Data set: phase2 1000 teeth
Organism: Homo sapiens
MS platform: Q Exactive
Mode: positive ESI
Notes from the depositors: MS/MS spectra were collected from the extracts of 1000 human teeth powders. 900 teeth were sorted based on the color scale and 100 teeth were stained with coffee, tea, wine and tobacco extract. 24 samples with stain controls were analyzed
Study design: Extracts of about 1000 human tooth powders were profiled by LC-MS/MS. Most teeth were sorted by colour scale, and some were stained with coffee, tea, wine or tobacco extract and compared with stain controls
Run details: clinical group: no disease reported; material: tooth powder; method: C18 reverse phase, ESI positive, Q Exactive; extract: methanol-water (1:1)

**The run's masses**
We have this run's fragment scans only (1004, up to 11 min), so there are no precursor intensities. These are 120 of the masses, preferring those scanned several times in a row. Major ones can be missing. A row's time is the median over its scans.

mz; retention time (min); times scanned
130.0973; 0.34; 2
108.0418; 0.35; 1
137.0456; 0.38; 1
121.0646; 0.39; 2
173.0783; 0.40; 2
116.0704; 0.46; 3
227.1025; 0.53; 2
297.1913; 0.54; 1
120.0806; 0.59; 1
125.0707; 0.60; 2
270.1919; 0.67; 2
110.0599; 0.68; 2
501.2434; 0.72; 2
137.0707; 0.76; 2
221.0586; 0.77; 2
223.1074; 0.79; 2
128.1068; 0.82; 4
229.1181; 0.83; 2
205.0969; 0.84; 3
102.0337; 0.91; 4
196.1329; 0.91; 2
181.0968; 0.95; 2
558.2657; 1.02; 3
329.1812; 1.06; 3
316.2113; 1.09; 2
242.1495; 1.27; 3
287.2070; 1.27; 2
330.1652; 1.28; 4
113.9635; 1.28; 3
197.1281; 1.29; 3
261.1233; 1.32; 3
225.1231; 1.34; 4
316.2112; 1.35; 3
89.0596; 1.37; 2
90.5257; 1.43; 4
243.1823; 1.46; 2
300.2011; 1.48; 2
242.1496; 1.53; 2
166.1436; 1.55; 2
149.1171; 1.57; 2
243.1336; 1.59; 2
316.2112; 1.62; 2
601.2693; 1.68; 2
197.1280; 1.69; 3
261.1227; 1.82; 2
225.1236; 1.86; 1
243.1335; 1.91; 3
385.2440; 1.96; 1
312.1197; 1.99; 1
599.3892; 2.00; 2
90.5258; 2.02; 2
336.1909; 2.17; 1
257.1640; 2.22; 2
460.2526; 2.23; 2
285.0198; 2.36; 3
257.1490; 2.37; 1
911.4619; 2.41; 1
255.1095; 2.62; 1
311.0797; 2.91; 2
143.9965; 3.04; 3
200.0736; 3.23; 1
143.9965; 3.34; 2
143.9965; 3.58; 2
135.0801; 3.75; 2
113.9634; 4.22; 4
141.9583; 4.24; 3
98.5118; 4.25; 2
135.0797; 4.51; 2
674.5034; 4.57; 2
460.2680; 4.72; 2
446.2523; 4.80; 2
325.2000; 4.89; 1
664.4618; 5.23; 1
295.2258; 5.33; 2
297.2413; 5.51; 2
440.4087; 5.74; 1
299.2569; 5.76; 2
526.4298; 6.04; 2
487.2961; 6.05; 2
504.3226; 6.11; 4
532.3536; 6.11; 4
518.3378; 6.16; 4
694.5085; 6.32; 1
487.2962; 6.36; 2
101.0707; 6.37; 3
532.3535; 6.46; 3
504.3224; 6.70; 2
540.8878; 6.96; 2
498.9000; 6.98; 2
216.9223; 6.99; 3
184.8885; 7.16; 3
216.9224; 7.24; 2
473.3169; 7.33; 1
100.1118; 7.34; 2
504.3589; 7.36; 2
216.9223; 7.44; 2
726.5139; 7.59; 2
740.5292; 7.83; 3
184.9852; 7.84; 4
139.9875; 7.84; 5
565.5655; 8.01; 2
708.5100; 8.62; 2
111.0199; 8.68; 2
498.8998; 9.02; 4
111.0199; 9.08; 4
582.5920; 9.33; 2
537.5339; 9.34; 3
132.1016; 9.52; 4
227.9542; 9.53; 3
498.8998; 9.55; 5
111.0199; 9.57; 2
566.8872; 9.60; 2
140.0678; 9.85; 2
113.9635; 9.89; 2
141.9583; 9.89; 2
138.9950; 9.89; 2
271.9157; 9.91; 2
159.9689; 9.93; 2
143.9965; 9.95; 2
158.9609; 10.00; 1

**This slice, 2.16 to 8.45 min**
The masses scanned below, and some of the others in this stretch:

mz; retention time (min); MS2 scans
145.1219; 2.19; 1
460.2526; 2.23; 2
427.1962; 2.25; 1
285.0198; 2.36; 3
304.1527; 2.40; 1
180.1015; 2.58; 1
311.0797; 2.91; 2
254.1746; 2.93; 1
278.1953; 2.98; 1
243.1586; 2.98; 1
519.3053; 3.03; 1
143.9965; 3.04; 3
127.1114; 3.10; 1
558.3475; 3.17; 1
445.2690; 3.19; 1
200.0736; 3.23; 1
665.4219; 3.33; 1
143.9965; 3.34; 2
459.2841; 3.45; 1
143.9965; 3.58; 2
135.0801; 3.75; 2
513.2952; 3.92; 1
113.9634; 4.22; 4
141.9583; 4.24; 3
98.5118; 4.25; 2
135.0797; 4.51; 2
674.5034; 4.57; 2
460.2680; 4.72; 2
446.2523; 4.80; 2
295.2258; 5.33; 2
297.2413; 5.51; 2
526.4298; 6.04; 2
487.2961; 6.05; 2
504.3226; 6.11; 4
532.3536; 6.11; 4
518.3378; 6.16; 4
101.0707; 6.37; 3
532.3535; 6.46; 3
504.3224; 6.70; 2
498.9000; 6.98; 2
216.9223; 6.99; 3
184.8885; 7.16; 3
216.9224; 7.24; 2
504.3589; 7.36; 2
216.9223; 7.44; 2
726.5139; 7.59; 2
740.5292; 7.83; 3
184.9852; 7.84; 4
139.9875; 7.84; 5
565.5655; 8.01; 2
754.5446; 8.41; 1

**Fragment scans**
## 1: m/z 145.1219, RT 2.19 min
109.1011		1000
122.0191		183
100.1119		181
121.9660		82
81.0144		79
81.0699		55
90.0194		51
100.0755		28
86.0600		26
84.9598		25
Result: Likely formula C8H16O2 ([M+H]+, ion C8H17O2+).
Peaks: 81.0699 C6H9+; 109.1011 C8H13+ (loss of 2 H2O)

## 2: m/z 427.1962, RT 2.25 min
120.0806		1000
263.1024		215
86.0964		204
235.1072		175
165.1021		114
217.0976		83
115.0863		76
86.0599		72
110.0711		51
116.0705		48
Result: Likely formula C22H26N4O5 ([M+H]+, ion C22H27N4O5+).
Chance of each structure for C22H26N4O5 [M+H]+: NC(=O)C(Cc1ccccc1)NC(=O)C(CC(=O)O)NC(=O)C(N)Cc1ccccc1 (in silico), p=0.17; not listed, p=0.83
Peaks: 86.0599 C4H8NO+; 86.0964 C5H12N+; 110.0711 C5H8N3+; 115.0863 C5H11N2O+; 116.0705 C5H10NO2+; 120.0806 C8H10N+; 165.1021 C9H13N2O+; 217.0976 C12H13N2O2+; 235.1072 C12H15N2O3+; 263.1024 C13H15N2O4+

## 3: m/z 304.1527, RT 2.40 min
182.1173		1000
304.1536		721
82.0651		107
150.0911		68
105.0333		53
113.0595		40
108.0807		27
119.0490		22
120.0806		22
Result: Putatively Cocaine (C17H21NO4, [M+H]+): COC(=O)C1C(OC(=O)c2ccccc2)CC2CCC1N2C.
Peaks: 82.0651 C5H8N+; 105.0333 C7H5O+ benzoyl; 108.0807 C7H10N+; 119.0490 C8H7O+; 150.0911 C9H12NO+; 182.1173 C10H16NO2+; 304.1536 C17H22NO4+ precursor

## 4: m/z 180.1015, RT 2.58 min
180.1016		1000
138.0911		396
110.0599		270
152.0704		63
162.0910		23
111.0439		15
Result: Putatively phenacetin (C10H13NO2, [M+H]+): C(C)(=O)Nc1ccc(OCC)cc1 The spectrum does not separate it from propham (CC(C)OC(=O)Nc1ccccc1).
Peaks: 110.0599 C6H8NO+ (loss of C4H6O); 138.0911 C8H12NO+ (loss of C2H2O); 152.0704 C8H10NO2+ (loss of C2H4); 162.0910 C10H12NO+ (loss of H2O); 180.1016 C10H14NO2+ precursor

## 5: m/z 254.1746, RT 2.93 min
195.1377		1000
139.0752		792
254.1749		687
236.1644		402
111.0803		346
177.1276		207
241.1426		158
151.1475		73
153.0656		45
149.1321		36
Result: Likely formula C14H23NO3 ([M+H]+, ion C14H24NO3+).
Peaks: 111.0803 C7H11O+; 139.0752 C8H11O2+; 151.1475 C11H19+; 177.1276 C12H17O+ (loss of C2H7NO2); 195.1377 C12H19O2+ (loss of C2H5NO); 236.1644 C14H22NO2+ (loss of H2O); 254.1749 C14H24NO3+ precursor

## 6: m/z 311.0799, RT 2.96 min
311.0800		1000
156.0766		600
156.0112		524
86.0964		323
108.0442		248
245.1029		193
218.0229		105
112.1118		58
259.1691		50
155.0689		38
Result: Formula C12H14N4O4S, ion [M+H]+. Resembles Sulfadimethoxine (COc1cc(NS(=O)(=O)c2ccc(N)cc2)nc(OC)n1) but not peak for peak; possibly an isomer.
Peaks: 108.0442 C6H6NO+; 156.0112 C6H6NO2S+; 156.0766 C6H10N3O2+; 218.0229 C6H8N3O4S+ (loss of C6H7N); 245.1029 C12H13N4O2+ (loss of H2O2S); 311.0800 C12H15N4O4S+ precursor

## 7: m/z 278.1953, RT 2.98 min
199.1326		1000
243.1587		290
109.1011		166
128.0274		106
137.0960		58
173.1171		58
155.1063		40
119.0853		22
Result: Composition C13H28NO5+; not identified further.
Peaks: 109.1011 C8H13+; 137.0960 C9H13O+; 173.1171 C9H17O3+; 199.1326 C11H19O3+; 243.1587 C13H23O4+ (loss of H2O + NH3)

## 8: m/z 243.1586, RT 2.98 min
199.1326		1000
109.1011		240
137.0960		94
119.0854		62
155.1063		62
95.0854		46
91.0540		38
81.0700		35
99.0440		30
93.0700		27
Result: Composition C13H23O4+; not identified further.
Chance of each structure for C13H22O4 [M+H]+: ethenyl 8-(1,3-dioxolan-2-yl)octanoate, C=COC(=O)CCCCCCCC1OCCO1, p=0.26; C=COCCOC(=O)CCCCCCCC=O (in silico), p=0.07; O=C1CCCCCCC=COCCOCCO1 (in silico), p=0.04; not listed, p=0.63
Peaks: 95.0854 C7H11+; 109.1011 C8H13+; 119.0854 C9H11+; 137.0960 C9H13O+; 155.1063 C9H15O2+ (loss of C4H8O2); 199.1326 C11H19O3+ (loss of C2H4O)

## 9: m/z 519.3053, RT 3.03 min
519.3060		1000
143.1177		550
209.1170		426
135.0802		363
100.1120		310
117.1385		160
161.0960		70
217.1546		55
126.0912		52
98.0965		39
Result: Composition C28H43N2O7+; not identified further.
Peaks: 98.0965 C6H12N+; 100.1120 C6H14N+; 117.1385 C6H17N2+; 126.0912 C7H12NO+; 135.0802 C9H11O+; 143.1177 C7H15N2O+; 161.0960 C11H13O+; 209.1170 C12H17O3+; 217.1546 C10H21N2O3+; 519.3060 C28H43N2O7+ precursor

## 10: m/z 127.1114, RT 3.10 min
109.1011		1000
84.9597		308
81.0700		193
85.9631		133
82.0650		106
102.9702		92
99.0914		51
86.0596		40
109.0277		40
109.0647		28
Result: Composition C8H15O+; not identified further.
Peaks: 81.0700 C6H9+ (loss of C2H6O); 109.1011 C8H13+ (loss of H2O)

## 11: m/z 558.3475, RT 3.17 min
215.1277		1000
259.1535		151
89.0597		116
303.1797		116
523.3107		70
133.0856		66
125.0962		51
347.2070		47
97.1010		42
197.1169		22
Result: Likely formula C25H48O12 ([M+NH4]+, ion C25H52NO12+).
Chance of each structure for C25H48O12 [M+NH4]+: O=C(O)CCCCCCCC(=O)OCCOCCOCCOCCOCCOCCOCCOCCO (in silico), p=0.13; O=C(CCCCCCCC(=O)OCCOCCOCCOCCO)OCCOCCOCCOCCO (in silico), p=0.09; not listed, p=0.78
Peaks: 89.0597 C4H9O2+; 97.1010 C7H13+; 125.0962 C8H13O+; 133.0856 C6H13O3+; 215.1277 C11H19O4+; 259.1535 C13H23O5+; 303.1797 C15H27O6+; 523.3107 C25H47O11+ (loss of H2O + NH3)

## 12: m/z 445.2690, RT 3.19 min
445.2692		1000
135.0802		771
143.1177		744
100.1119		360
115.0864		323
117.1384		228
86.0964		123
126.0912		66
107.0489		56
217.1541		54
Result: Likely formula C25H36N2O5 ([M+H]+, ion C25H37N2O5+).
Chance of each structure for C25H36N2O5 [M+H]+: CC(C)(c1ccc(O)cc1)c1ccc(OCC(O)COC(=O)NCCCCCCN)cc1 (in silico), p=0.21; not listed, p=0.79
Peaks: 86.0964 C5H12N+; 100.1119 C6H14N+; 107.0489 C7H7O+; 115.0864 C5H11N2O+; 117.1384 C6H17N2+; 126.0912 C7H12NO+; 135.0802 C9H11O+; 143.1177 C7H15N2O+; 217.1541 C10H21N2O3+; 445.2692 C25H37N2O5+ precursor

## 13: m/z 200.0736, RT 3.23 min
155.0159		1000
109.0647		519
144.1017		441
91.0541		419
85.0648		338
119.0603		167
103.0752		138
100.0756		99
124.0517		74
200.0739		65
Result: Composition C9H14NO2S+; not identified further.
Peaks: 85.0648 C5H9O+; 91.0541 C7H7+; 100.0756 C5H10NO+ (loss of C4H4OS); 103.0752 C5H11O2+ (loss of C4H3NS); 109.0647 C7H9O+ (loss of C2H5NOS); 155.0159 C7H7O2S+ (loss of C2H7N); 200.0739 C9H14NO2S+ precursor

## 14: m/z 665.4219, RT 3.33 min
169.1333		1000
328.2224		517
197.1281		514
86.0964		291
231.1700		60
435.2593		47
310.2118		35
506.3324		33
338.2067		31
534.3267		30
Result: Likely formula C33H56N6O8 ([M+H]+, ion C33H57N6O8+).
Peaks: 86.0964 C5H12N+; 169.1333 C9H17N2O+; 197.1281 C10H17N2O2+; 231.1700 C11H23N2O3+; 328.2224 C16H30N3O4+; 435.2593 C22H35N4O5+

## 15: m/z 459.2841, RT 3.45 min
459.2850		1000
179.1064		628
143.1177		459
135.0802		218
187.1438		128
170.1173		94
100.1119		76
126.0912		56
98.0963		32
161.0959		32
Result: Likely formula C26H38N2O5 ([M+H]+, ion C26H39N2O5+).
Chance of each structure for C26H38N2O5 [M+H]+: CC(C)(c1ccc(OCCO)cc1)c1ccc(OCCOC(=O)NCCCCCCN)cc1 (in silico), p=0.20; not listed, p=0.80
Peaks: 98.0963 C6H12N+; 100.1119 C6H14N+; 126.0912 C7H12NO+; 135.0802 C9H11O+; 143.1177 C7H15N2O+; 161.0959 C11H13O+; 170.1173 C9H16NO2+; 179.1064 C11H15O2+; 187.1438 C9H19N2O2+; 459.2850 C26H39N2O5+ precursor

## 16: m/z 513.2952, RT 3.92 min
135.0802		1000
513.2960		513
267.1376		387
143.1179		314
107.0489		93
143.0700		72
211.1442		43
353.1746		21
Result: Composition C29H41N2O6+; not identified further.
Peaks: 107.0489 C7H7O+; 135.0802 C9H11O+; 143.0700 C7H11O3+; 143.1179 C7H15N2O+; 211.1442 C11H19N2O2+; 267.1376 C18H19O2+; 513.2960 C29H41N2O6+ precursor

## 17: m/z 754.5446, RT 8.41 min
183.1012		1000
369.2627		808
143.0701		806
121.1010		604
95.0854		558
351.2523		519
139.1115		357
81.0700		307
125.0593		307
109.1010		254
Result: Best ion formula, uncertain: C42H76NO10+.
Peaks: 81.0700 C6H9+; 95.0854 C7H11+; 109.1010 C8H13+; 121.1010 C9H13+; 125.0593 C7H9O2+; 139.1115 C9H15O+; 143.0701 C7H11O3+; 183.1012 C10H15O3+; 351.2523 C21H35O4+; 369.2627 C21H37O5+

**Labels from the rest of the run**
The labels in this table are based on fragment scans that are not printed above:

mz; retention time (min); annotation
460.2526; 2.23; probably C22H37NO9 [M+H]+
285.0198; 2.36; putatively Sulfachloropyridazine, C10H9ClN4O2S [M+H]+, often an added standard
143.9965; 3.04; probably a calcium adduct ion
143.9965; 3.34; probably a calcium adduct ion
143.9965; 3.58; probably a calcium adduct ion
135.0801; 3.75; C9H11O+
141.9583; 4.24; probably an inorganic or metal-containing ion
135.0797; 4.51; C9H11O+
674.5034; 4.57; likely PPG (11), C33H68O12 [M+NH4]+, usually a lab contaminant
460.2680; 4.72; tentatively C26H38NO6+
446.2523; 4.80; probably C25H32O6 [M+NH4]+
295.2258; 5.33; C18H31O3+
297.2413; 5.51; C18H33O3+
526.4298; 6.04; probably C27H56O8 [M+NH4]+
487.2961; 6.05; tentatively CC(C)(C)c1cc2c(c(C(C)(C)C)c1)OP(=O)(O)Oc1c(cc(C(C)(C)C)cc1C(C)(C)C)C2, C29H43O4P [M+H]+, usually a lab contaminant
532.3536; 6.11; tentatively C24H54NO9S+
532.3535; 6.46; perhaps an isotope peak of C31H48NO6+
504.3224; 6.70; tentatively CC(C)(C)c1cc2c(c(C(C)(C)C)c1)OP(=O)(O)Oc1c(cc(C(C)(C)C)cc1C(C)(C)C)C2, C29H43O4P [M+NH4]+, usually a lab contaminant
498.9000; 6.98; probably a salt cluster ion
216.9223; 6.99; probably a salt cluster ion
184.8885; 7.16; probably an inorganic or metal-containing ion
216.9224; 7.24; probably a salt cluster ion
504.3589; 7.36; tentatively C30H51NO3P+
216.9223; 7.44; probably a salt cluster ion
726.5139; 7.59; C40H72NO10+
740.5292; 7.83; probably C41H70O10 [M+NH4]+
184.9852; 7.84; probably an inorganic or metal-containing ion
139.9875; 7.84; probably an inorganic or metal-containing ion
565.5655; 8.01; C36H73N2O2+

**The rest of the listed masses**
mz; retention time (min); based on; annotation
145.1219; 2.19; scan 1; probably C8H16O2 [M+H]+
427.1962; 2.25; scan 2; probably C22H26N4O5 [M+H]+
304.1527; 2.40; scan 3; putatively Cocaine, C17H21NO4 [M+H]+
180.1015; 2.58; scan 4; putatively phenacetin or an isomer, C10H13NO2 [M+H]+
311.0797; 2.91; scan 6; tentatively Sulfadimethoxine or an isomer, C12H14N4O4S [M+H]+, often an added standard
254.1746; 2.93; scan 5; probably C14H23NO3 [M+H]+
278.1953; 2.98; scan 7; C13H28NO5+
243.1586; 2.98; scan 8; C13H23O4+
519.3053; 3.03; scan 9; C28H43N2O7+
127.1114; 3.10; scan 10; C8H15O+
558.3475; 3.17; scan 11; probably C25H48O12 [M+NH4]+
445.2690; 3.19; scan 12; probably C25H36N2O5 [M+H]+
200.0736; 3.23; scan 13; C9H14NO2S+
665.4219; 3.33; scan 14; probably C33H56N6O8 [M+H]+
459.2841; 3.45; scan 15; probably C26H38N2O5 [M+H]+
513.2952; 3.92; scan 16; C29H41N2O6+
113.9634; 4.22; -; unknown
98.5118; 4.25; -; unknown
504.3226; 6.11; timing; probably [M+NH4]+ of the molecule that gives 487.2961 (C29H43O4P), usually a lab contaminant
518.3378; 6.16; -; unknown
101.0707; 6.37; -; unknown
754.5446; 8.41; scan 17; tentatively C42H76NO10+

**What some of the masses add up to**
- At 6.05 min, 2 masses probably come from one molecule, tentatively CC(C)(C)c1cc2c(c(C(C)(C)C)c1)OP(=O)(O)Oc1c(cc(C(C)(C)C)cc1C(C)(C)C)C2 (C29H43O4P), usually a lab contaminant: 487.2961 [M+H]+ and 504.3226 [M+NH4]+.